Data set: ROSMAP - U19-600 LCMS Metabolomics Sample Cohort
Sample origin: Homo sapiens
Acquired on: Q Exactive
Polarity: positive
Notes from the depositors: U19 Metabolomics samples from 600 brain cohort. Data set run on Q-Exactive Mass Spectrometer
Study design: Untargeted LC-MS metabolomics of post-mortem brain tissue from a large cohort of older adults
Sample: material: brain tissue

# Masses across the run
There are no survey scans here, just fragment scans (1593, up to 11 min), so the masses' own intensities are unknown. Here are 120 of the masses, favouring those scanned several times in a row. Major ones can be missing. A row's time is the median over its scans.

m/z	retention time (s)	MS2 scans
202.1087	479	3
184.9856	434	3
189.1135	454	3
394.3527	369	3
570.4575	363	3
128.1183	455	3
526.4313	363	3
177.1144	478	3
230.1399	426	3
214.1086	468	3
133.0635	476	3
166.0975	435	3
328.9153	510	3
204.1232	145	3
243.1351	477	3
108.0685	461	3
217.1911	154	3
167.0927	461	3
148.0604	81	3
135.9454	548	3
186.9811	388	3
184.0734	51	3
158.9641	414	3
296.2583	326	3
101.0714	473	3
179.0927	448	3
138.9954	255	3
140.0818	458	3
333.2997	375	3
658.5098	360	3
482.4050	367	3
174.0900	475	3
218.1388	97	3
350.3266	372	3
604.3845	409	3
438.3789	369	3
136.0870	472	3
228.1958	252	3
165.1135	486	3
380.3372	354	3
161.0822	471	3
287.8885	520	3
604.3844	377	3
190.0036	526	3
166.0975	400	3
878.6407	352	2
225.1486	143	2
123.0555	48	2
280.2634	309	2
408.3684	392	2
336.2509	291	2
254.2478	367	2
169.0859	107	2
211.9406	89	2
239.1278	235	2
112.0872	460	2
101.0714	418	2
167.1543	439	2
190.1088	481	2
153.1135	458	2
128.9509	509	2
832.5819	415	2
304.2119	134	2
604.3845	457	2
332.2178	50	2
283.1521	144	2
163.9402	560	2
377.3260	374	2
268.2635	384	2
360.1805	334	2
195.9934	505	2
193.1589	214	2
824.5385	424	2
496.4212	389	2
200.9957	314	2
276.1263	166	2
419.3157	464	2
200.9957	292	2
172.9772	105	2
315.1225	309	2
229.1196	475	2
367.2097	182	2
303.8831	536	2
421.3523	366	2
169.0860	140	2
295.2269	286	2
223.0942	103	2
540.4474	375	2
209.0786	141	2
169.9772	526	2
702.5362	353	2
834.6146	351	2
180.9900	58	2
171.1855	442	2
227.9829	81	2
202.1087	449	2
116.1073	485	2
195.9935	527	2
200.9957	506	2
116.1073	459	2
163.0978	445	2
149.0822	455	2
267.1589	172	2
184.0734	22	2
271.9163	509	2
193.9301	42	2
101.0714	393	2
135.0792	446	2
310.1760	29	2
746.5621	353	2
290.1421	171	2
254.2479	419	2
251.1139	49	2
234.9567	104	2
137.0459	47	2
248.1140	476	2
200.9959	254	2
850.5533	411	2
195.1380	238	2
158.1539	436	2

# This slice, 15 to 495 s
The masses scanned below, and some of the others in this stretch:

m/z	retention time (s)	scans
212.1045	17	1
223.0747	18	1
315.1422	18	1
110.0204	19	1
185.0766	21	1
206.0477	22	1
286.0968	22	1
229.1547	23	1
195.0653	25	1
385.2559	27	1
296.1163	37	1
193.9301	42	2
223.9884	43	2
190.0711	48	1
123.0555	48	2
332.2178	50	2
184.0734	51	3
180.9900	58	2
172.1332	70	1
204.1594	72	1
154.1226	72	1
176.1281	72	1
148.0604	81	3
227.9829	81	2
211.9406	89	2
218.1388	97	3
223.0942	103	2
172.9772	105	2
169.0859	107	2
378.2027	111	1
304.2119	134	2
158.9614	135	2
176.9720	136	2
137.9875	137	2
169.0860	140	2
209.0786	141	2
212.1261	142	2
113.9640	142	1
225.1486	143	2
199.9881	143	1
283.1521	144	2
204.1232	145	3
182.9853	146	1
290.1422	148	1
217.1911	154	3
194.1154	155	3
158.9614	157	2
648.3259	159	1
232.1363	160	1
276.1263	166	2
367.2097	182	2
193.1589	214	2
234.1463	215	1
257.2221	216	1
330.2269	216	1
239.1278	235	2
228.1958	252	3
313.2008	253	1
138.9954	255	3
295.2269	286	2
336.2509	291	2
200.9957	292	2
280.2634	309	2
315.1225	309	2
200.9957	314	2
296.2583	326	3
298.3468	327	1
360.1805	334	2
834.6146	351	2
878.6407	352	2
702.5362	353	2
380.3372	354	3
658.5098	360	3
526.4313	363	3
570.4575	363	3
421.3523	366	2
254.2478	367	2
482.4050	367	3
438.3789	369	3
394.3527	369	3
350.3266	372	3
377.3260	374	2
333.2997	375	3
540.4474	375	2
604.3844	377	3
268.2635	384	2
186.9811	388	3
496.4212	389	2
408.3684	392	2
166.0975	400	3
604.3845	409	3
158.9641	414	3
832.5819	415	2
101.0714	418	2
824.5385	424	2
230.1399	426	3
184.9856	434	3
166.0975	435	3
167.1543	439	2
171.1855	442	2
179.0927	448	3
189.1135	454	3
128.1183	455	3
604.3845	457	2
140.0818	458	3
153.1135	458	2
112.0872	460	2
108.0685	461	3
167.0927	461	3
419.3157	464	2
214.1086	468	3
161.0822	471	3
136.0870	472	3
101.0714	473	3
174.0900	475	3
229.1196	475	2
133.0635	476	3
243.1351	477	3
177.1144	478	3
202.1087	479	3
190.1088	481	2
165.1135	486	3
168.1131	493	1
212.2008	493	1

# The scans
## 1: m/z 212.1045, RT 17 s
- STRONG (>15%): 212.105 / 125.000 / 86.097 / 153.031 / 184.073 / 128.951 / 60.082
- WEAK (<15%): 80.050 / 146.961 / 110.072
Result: [M]+ of C7H19NO4P, probably 2-[ethoxy(hydroxy)phosphoryl]oxyethyl-trimethylazanium, CCOP(=O)(O)OCC[N+](C)(C)C.
Chance of each structure for C7H19NO4P [M]+:
2-[ethoxy(hydroxy)phosphoryl]oxyethyl-trimethylazanium, CCOP(=O)(O)OCC[N+](C)(C)C (0.76)
other (0.24)
Peak assignments:
m/z 212.105 C7H19NO4P+ precursor
m/z 184.073 C5H15NO4P+ phosphocholine head group
m/z 153.031 C4H10O4P+ (*CCOP(=O)(O)OCC)
m/z 125.000 C2H6O4P+ (C5H13N lost)
m/z 86.097 C5H12N+ (C2H7O4P lost)
m/z 80.050 C5H6N+
m/z 60.082 C3H10N+ protonated trimethylamine

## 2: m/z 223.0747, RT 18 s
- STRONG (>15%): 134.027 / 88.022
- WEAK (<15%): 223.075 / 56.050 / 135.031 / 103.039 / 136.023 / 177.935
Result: [M+H]+ of C7H14N2O4S, probably Cystathionine, NC(CCSCC(N)C(=O)O)C(=O)O. Class: Carboxylic acids and derivatives.
Chance of each structure for C7H14N2O4S [M+H]+:
Cystathionine, NC(CCSCC(N)C(=O)O)C(=O)O (0.81)
other (0.19)
Peak assignments:
m/z 223.075 C7H15N2O4S+ precursor
m/z 134.027 C4H8NO2S+ (C3H7NO2 lost)
m/z 88.022 C3H6NS+ (C4H9NO4 lost)
m/z 56.050 C3H6N+ (C4H9NO4S lost)

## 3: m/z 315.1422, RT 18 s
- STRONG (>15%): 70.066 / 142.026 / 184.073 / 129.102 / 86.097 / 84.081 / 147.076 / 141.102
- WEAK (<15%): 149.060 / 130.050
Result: Small ions: 147.076 C5H11N2O3+, 141.102 C7H13N2O+, 130.050 C5H8NO3+, 129.102 C6H13N2O+, 86.097 C5H12N+, 84.081 C5H10N+.

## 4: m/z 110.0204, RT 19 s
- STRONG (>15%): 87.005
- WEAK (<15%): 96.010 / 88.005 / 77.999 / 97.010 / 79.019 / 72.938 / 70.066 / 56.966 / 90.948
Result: Reads as inorganic or metal-containing ion. A better scan would help confirm this.

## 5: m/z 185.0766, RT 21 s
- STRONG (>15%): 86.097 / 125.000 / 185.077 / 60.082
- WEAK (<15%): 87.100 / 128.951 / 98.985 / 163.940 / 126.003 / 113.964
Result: [M]+ of C5H15NO4P: Phosphocholine, C[N+](C)(C)CCOP(=O)([O-])O. What was isolated is the M+1 isotope of that ion.

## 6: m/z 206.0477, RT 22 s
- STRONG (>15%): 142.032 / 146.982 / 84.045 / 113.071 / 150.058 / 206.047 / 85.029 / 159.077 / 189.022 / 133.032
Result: Tentative composition C7H12NO4S+. This spectrum alone may not be enough to confirm it.
Chance of each structure for C7H11NO4S [M+H]+:
4-[[(1R)-1-carboxy-2-sulfanylethyl]amino]but-2-enoic acid, O=C(O)C=CCNC(CS)C(=O)O (0.12)
O=C(O)CCC1NC(C(=O)O)CS1 (in silico) (0.09)
4-[(2R)-2-amino-2-carboxyethyl]sulfanylbut-2-enoic acid, NC(CSCC=CC(=O)O)C(=O)O (0.03)
other (0.76)
Peak assignments:
m/z 206.047 C7H12NO4S+ precursor
m/z 189.022 C7H9O4S+ (NH3 lost)
m/z 150.058 C5H12NO2S+ (C2O2 lost)
m/z 142.032 C6H8NOS+ (CH2O2 + H2O lost)
m/z 133.032 C5H9O2S+ (C2H3NO2 lost)
m/z 85.029 C4H5O2+ (C3H7NO2S lost)
m/z 84.045 C4H6NO+ (C3H6O3S lost)

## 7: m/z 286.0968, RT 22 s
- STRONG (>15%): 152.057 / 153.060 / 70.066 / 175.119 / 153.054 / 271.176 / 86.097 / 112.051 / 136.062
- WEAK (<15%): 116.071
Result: Tentative composition C10H16N5O3S+. Another ion of the same compound would help confirm this.
Peak assignments:
m/z 153.060 C8H11NS+•
m/z 153.054 C6H7N3O2+•
m/z 152.057 C5H6N5O+ (C5H10O2S lost)
m/z 136.062 C5H6N5+ (C5H10O3S lost)
m/z 116.071 C5H10NO2+ (C5H6N4OS lost)
m/z 112.051 C4H6N3O+ (C6H10N2O2S lost)
m/z 86.097 C5H12N+ (C5H4N4O3S lost)
m/z 70.066 C4H8N+

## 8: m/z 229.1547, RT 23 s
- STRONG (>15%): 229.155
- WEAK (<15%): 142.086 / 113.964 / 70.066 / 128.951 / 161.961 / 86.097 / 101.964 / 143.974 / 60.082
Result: Composition C11H21N2O3+; not identified further.

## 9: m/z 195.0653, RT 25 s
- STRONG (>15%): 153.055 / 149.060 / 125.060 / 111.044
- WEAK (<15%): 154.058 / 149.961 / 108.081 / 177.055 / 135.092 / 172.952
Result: Tentatively Vanillin acetate, COc1cc(C=O)ccc1OC(C)=O or a related isomer (C10H10O4, [M+H]+).
Chance of each structure for C10H10O4 [M+H]+:
Vanillin acetate, COc1cc(C=O)ccc1OC(C)=O (0.36)
(5-formyl-2-methoxyphenyl) acetate, COc1ccc(C=O)cc1OC(C)=O (0.07)
other (0.57)
Peak assignments:
m/z 177.055 C10H9O3+ (H2O lost)
m/z 153.055 C8H9O3+ (C2H2O lost)
m/z 149.060 C9H9O2+ (CH2O2 lost)
m/z 125.060 C7H9O2+ (C3H2O2 lost)
m/z 111.044 C6H7O2+ (C4H4O2 lost)

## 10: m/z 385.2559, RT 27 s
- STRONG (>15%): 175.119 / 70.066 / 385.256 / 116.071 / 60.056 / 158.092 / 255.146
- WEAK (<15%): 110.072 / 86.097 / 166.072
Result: Ion C17H33N6O4+, likely [M+H]+ of C17H32N6O4; structure open.
Chance of each structure for C17H32N6O4 [M+H]+:
leucylprolylarginine, CC(C)CC(N)C(=O)N1CCCC1C(=O)NC(CCCN=C(N)N)C(=O)O (0.26)
Ile-Pro-Arg, CCC(C)C(N)C(=O)N1CCCC1C(=O)NC(CCCN=C(N)N)C(=O)O (0.16)
other (0.58)
Peak assignments:
m/z 385.256 C17H33N6O4+ precursor
m/z 255.146 C11H19N4O3+ (C6H14N2O lost)
m/z 175.119 C6H15N4O2+
m/z 166.072 C6H8N5O+
m/z 158.092 C6H12N3O2+
m/z 116.071 C5H10NO2+
m/z 110.072 C5H8N3+
m/z 86.097 C5H12N+
m/z 70.066 C4H8N+

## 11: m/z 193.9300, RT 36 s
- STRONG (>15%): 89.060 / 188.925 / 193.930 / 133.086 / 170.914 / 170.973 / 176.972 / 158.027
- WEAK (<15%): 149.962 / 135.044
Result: Reads as inorganic or metal-containing ion.

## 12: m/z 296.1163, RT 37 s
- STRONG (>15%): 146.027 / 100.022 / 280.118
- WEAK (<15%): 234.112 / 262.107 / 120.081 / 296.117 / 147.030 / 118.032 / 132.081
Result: Small ions: 120.081 C8H10N+. Tentative formulas, best first: C11H22NO6S+, score 0.17.

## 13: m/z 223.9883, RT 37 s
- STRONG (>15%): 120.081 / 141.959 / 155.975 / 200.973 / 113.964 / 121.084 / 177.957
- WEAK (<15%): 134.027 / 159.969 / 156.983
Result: Reads as inorganic or metal-containing ion.

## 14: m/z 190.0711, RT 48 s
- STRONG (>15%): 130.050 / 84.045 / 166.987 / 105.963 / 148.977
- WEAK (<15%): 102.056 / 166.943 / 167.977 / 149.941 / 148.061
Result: Ion C7H12NO5+, likely [M+H]+ of C7H11NO5; structure open.
Chance of each structure for C7H11NO5 [M+H]+:
N-acetyl-dl-glutamic acid, CC(=O)NC(CCC(=O)O)C(=O)O (0.17)
other (0.83)
Peak assignments:
m/z 148.061 C5H10NO4+ (C2H2O lost)
m/z 130.050 C5H8NO3+ (C2H4O2 lost)
m/z 102.056 C4H8NO2+ (C3H4O3 lost)
m/z 84.045 C4H6NO+ (C3H6O4 lost)

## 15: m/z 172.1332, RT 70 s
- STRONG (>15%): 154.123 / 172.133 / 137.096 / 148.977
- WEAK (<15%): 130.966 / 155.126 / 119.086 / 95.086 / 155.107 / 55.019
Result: [M+H]+ of C9H17NO2: gabapentin, NCC1(CC(=O)O)CCCCC1. Class: Carboxylic acids and derivatives.
Chance of each structure for C9H17NO2 [M+H]+:
gabapentin, NCC1(CC(=O)O)CCCCC1 (0.94)
other (0.06)
Peak assignments:
m/z 172.133 C9H18NO2+ precursor
m/z 155.107 C9H15O2+ (NH3 lost)
m/z 154.123 C9H16NO+ (H2O lost)
m/z 137.096 C9H13O+ (H2O + NH3 lost)
m/z 119.086 C9H11+ (2 H2O + NH3 lost)
m/z 95.086 C7H11+ (C2H7NO2 lost)
m/z 55.019 C3H3O+ (C6H15NO lost)

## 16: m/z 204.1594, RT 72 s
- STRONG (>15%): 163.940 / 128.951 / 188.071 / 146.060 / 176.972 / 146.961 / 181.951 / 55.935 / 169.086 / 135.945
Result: Tentative composition C10H22NO3+. A better scan would help confirm this. Much of the strong signal is not assigned to this ion.

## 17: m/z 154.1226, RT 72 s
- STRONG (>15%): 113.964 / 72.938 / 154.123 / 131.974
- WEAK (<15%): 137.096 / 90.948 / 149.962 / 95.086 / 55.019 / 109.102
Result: Reads as inorganic or metal-containing ion.

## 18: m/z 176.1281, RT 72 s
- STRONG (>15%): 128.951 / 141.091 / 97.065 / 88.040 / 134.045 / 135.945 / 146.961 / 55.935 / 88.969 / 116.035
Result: Composition C8H18NO3+; not identified further. Much of the strong signal is not assigned to this ion.

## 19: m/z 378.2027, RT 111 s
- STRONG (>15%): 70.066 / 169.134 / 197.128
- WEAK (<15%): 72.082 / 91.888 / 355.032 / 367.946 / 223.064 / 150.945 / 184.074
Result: Tentatively Pro-Val-Tyr, CC(C)C(NC(=O)C1CCCN1)C(=O)NC(Cc1ccc(O)cc1)C(=O)O or a related isomer (C19H27N3O5, [M+H]+).
Peak assignments:
m/z 197.128 C10H17N2O2+ (C9H11NO3 lost)
m/z 169.134 C9H17N2O+
m/z 72.082 C4H10N+
m/z 70.066 C4H8N+

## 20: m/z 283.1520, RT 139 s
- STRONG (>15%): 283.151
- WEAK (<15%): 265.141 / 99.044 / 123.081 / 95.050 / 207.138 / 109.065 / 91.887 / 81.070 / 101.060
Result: Neutral losses: H2O to 265.141. Small ions: 101.060 C5H9O2+, 99.044 C5H7O2+, 81.070 C6H9+.

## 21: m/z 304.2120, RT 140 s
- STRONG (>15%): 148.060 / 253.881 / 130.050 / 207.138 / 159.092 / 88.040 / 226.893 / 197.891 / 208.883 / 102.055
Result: Tentative composition C15H30NO5+. A better scan would help confirm this.
Peak assignments:
m/z 207.138 C13H19O2+

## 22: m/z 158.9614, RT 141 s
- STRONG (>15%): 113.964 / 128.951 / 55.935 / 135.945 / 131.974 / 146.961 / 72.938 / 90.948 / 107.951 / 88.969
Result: Reads as salt cluster ion.

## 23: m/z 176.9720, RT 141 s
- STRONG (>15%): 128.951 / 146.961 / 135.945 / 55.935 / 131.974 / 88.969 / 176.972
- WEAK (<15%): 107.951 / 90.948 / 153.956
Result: Reads as inorganic or metal-containing ion.

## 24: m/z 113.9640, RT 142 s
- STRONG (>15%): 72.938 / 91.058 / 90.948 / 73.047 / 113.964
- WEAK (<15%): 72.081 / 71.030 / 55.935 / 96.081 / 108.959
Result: Likely iron adduct ion: FeC2H4NO+.

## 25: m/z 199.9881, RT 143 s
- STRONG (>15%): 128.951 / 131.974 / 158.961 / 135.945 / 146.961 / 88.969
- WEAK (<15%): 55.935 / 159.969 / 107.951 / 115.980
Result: Reads as inorganic or metal-containing ion.

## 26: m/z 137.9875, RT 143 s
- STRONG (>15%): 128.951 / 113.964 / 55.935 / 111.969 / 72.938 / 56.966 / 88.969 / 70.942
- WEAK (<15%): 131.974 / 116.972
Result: Reads as inorganic or metal-containing ion.

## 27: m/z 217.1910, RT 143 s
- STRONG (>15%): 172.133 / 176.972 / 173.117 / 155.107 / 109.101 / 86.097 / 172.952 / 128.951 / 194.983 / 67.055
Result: Composition C11H25N2O2+; not identified further. Another ion of the same compound would help confirm this. Much of the strong signal is not assigned to this ion.

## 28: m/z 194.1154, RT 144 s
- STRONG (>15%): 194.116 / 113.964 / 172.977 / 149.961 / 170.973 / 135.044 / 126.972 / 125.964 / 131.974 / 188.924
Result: Reads as inorganic or metal-containing ion. A better scan would help confirm this.

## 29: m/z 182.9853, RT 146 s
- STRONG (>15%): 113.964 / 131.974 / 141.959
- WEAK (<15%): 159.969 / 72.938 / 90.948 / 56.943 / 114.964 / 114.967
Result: Reads as inorganic or metal-containing ion.

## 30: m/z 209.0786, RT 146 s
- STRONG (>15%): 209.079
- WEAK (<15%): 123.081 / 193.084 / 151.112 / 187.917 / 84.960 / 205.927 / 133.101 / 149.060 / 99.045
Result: Small ions: 123.081 C8H11O+, 99.045 C5H7O2+.

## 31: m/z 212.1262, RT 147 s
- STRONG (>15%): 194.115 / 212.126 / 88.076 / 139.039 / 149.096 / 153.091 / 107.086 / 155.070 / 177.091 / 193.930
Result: Neutral losses: H2O to 194.115. Small ions: 155.070 C8H11O3+, 88.076 C4H10NO+.

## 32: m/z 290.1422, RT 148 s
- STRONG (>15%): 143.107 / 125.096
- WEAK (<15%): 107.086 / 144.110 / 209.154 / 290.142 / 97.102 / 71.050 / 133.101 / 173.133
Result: Tentative formulas, best first: C13H24NO4S+, score 0.76. If right, neutral C13H23NO4S, [M+H]+. If C13H24NO4S+: assigned product ions: 209.154 C13H21O2+, 143.107 C8H15O2+, 125.096 C8H13O+, 107.086 C8H11+, 97.102 C7H13+, 71.050 C4H7O+.

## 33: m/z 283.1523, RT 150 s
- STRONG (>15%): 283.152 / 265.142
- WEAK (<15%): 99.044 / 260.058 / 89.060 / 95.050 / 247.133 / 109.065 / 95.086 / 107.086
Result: Ion C13H24NaO5+, likely [M+Na]+ of C13H24O5; structure open. A better scan would help confirm this.
Peak assignments:
m/z 283.152 C13H24NaO5+ precursor
m/z 265.142 C13H22NaO4+ (H2O lost)
m/z 109.065 C7H9O+
m/z 107.086 C8H11+
m/z 99.044 C5H7O2+ (C8H17NaO3 lost)
m/z 95.086 C7H11+ (C6H13NaO5 lost)
m/z 95.050 C6H7O+
m/z 89.060 C4H9O2+ (C9H15NaO3 lost)

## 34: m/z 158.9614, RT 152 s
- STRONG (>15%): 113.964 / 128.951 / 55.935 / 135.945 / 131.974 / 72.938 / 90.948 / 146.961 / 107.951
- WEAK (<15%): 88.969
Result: Reads as salt cluster ion.

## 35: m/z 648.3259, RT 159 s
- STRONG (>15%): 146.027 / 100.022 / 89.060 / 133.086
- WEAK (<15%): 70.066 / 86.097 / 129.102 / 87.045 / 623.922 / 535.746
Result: Small ions: 133.086 C6H13O3+, 129.102 C6H13N2O+, 89.060 C4H9O2+, 87.045 C4H7O2+, 86.097 C5H12N+.

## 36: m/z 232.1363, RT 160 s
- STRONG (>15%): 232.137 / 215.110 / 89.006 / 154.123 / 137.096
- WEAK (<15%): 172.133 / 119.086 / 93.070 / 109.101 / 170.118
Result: Tentative composition C11H22NO2S+.
Peak assignments:
m/z 232.137 C11H22NO2S+ precursor
m/z 215.110 C11H19O2S+ (NH3 lost)
m/z 172.133 C9H18NO2+ (C2H4S lost)
m/z 170.118 C9H16NO2+ (C2H6S lost)
m/z 154.123 C9H16NO+ (C2H6OS lost)
m/z 137.096 C9H13O+
m/z 119.086 C9H11+
m/z 109.101 C8H13+ (C3H9NO2S lost)
m/z 93.070 C7H9+
m/z 89.006 C3H5OS+ (C8H17NO lost)

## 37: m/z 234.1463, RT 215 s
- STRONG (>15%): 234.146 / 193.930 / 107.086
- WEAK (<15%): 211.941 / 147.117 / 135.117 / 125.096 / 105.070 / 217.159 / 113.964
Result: Composition C12H21NNaO2+; not identified further. Another ion of the same compound would help confirm this.

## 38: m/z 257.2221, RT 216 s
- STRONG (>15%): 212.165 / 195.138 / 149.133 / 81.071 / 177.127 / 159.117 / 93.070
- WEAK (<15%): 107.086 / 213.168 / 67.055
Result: Tentative composition C14H29N2O2+. Another ion of the same compound would help confirm this.
Peak assignments:
m/z 212.165 C12H22NO2+ (C2H7N lost)
m/z 149.133 C11H17+
m/z 107.086 C8H11+
m/z 93.070 C7H9+
m/z 81.071 C6H9+ (C8H20N2O2 lost)
m/z 67.055 C5H7+ (C9H22N2O2 lost)

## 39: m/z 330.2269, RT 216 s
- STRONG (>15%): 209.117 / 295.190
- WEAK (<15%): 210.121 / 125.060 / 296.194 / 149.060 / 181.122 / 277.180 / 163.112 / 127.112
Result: Ion C17H32NO5+, likely [M+NH4]+ of C17H28O5; structure open. Much of the strong signal is not assigned to this ion.

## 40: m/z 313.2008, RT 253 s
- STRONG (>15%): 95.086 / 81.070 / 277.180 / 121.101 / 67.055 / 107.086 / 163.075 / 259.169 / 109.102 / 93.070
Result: Ion C17H29O5+, likely [M+H]+ of C17H28O5; structure open.
Peak assignments:
m/z 277.180 C17H25O3+ (2 H2O lost)
m/z 259.169 C17H23O2+ (3 H2O lost)
m/z 163.075 C10H11O2+
m/z 121.101 C9H13+ (C8H16O5 lost)
m/z 109.102 C8H13+
m/z 107.086 C8H11+
m/z 95.086 C7H11+
m/z 93.070 C7H9+
m/z 81.070 C6H9+
m/z 67.055 C5H7+

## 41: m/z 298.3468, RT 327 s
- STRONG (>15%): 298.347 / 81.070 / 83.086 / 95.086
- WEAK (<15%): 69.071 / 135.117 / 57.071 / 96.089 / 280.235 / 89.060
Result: Tentative composition C20H44N+.

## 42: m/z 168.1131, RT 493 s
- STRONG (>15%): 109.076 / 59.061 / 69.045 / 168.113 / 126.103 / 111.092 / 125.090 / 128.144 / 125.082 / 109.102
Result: Composition C8H14N3O+; not identified further.
Peak assignments:
m/z 168.113 C8H14N3O+ precursor
m/z 126.103 C6H12N3+ (C2H2O lost)
m/z 111.092 C6H11N2+ (C2H3NO lost)
m/z 109.076 C6H9N2+ (C2H5NO lost)
m/z 69.045 C3H5N2+ (C5H9NO lost)
m/z 59.061 C2H7N2+ (C6H7NO lost)

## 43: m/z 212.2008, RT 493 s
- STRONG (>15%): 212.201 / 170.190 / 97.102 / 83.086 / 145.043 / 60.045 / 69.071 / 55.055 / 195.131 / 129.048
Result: Composition C13H26NO+; not identified further.
Peak assignments:
m/z 212.201 C13H26NO+ precursor
m/z 170.190 C11H24N+ (C2H2O lost)
m/z 97.102 C7H13+ (C6H13NO lost)
m/z 83.086 C6H11+ (C7H15NO lost)
m/z 69.071 C5H9+ (C8H17NO lost)
m/z 60.045 C2H6NO+ (C11H20 lost)
m/z 55.055 C4H7+ (C9H19NO lost)

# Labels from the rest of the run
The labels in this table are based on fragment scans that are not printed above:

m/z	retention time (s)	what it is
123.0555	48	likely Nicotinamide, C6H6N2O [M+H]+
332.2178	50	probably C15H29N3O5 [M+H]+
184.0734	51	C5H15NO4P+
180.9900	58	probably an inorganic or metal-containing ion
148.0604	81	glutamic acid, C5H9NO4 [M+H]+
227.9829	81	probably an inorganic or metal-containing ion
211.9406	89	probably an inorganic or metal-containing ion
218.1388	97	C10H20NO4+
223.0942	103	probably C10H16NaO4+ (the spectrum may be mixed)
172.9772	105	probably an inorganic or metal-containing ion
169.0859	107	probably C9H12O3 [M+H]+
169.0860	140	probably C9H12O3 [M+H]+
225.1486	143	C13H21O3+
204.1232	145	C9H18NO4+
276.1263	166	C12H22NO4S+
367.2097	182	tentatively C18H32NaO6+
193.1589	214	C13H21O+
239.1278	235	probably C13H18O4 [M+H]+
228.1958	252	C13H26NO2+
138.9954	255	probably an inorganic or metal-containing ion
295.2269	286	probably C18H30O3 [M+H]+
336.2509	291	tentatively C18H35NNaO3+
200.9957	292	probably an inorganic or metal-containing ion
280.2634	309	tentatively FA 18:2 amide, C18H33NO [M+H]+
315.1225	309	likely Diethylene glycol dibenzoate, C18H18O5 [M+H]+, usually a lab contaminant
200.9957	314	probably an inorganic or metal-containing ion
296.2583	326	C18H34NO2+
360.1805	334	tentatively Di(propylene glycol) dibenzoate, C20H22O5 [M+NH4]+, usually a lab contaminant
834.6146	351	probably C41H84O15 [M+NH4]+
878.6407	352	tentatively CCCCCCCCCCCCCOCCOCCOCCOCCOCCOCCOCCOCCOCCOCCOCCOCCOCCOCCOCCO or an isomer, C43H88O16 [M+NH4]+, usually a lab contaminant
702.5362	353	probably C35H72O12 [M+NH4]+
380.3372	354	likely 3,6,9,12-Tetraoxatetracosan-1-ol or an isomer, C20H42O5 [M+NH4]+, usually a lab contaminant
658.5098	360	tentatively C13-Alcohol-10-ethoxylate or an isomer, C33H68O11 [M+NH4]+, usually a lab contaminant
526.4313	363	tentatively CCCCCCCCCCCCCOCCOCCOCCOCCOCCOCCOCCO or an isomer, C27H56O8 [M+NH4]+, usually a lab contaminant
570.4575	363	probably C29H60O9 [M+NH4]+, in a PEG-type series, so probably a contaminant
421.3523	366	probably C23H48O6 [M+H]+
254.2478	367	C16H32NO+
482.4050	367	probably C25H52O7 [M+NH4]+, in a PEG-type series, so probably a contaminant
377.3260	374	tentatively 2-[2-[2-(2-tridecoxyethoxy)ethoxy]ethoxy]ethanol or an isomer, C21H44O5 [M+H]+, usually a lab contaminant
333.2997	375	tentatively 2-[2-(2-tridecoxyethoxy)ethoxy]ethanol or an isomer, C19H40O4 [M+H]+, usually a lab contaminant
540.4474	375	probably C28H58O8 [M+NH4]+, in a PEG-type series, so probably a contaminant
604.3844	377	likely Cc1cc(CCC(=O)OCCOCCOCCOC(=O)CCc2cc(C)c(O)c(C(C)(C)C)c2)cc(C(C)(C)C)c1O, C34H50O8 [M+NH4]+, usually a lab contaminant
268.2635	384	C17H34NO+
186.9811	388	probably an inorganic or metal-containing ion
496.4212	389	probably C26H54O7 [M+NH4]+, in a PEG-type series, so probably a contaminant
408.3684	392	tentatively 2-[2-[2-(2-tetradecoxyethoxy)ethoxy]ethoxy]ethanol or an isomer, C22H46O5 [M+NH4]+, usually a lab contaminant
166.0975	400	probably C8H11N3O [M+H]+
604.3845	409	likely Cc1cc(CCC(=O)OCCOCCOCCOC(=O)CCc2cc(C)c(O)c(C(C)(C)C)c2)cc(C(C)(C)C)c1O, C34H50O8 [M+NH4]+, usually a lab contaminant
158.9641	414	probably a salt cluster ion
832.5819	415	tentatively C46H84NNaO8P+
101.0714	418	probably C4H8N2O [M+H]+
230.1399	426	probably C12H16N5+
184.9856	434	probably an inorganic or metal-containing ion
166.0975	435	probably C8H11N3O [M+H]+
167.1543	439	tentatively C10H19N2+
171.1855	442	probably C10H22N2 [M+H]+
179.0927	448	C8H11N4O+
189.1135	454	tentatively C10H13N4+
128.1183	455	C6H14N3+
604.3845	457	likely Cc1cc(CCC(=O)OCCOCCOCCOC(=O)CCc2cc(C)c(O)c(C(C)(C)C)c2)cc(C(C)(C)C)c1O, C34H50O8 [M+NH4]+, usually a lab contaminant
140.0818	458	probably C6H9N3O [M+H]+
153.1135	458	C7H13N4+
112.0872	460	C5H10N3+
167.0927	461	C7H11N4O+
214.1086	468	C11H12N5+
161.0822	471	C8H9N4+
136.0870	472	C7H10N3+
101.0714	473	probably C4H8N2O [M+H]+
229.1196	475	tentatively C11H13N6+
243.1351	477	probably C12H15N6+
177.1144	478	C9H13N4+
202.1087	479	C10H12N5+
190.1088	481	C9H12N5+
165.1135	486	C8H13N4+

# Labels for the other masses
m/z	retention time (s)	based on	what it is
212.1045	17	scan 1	likely 2-[ethoxy(hydroxy)phosphoryl]oxyethyl-trimethylazanium, C7H19NO4P [M]+
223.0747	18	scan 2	likely Cystathionine, C7H14N2O4S [M+H]+
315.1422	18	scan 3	unknown
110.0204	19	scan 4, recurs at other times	probably an inorganic or metal-containing ion (perhaps background, or a peak's tail)
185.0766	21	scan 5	perhaps an isotope peak of C5H15NO4P+
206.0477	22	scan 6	tentatively C7H12NO4S+
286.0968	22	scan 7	tentatively C10H16N5O3S+
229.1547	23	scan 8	probably C11H21N2O3+
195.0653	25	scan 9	tentatively Vanillin acetate or an isomer, C10H10O4 [M+H]+
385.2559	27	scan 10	probably C17H32N6O4 [M+H]+
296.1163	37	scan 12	unknown
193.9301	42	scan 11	probably an inorganic or metal-containing ion
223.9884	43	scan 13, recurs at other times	probably an inorganic or metal-containing ion (perhaps background, or a peak's tail)
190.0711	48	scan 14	probably C7H11NO5 [M+H]+
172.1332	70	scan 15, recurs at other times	gabapentin, C9H17NO2 [M+H]+ (perhaps background, or a peak's tail)
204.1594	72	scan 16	tentatively C10H22NO3+ (the spectrum may be mixed)
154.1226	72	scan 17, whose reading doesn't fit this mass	unknown
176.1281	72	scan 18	probably C8H18NO3+ (the spectrum may be mixed)
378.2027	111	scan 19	tentatively Pro-Val-Tyr or an isomer, C19H27N3O5 [M+H]+
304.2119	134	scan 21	tentatively C15H30NO5+
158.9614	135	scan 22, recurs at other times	probably a salt cluster ion (perhaps background, or a peak's tail)
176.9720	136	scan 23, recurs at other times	probably an inorganic or metal-containing ion (perhaps background, or a peak's tail)
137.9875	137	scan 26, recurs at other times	probably an inorganic or metal-containing ion (perhaps background, or a peak's tail)
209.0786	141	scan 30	unknown
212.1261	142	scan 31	unknown
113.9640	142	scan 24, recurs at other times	probably an iron adduct ion (perhaps background, or a peak's tail)
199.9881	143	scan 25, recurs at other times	probably an inorganic or metal-containing ion (perhaps background, or a peak's tail)
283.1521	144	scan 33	probably C13H24O5 [M+Na]+
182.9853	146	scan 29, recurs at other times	probably an inorganic or metal-containing ion (perhaps background, or a peak's tail)
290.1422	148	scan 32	unknown
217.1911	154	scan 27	probably C11H25N2O2+ (the spectrum may be mixed)
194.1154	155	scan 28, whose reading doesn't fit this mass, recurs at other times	unknown (perhaps background, or a peak's tail)
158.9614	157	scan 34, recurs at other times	probably a salt cluster ion (perhaps background, or a peak's tail)
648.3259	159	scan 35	unknown
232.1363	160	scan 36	tentatively C11H22NO2S+
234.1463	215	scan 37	probably C12H21NNaO2+
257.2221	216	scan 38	tentatively C14H29N2O2+
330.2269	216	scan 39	probably C17H28O5 [M+NH4]+ (the spectrum may be mixed)
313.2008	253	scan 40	probably C17H28O5 [M+H]+
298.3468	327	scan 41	tentatively C20H44N+
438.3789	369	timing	probably [M+NH4]+ of the molecule that gives 421.3523 (C23H48O6)
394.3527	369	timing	probably [M+NH4]+ of the molecule that gives 377.3260 (C21H44O5), usually a lab contaminant
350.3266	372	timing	probably [M+NH4]+ of the molecule that gives 333.2997 (tentatively 2-[2-(2-tridecoxyethoxy)ethoxy]ethanol or an isomer), usually a lab contaminant
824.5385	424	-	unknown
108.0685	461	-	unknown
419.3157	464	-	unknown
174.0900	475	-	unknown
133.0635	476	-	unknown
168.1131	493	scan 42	C8H14N3O+
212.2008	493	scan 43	C13H26NO+

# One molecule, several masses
- At 366 s, 2 masses probably come from one molecule, C23H48O6: 421.3523 [M+H]+ and 438.3789 [M+NH4]+.
- At 374 s, 2 masses probably come from one molecule, tentatively 2-[2-[2-(2-tridecoxyethoxy)ethoxy]ethoxy]ethanol or an isomer (C21H44O5), usually a lab contaminant: 377.3260 [M+H]+ and 394.3527 [M+NH4]+.
- At 375 s, 2 masses probably come from one molecule, tentatively 2-[2-(2-tridecoxyethoxy)ethoxy]ethanol or an isomer (C19H40O4), usually a lab contaminant: 333.2997 [M+H]+ and 350.3266 [M+NH4]+.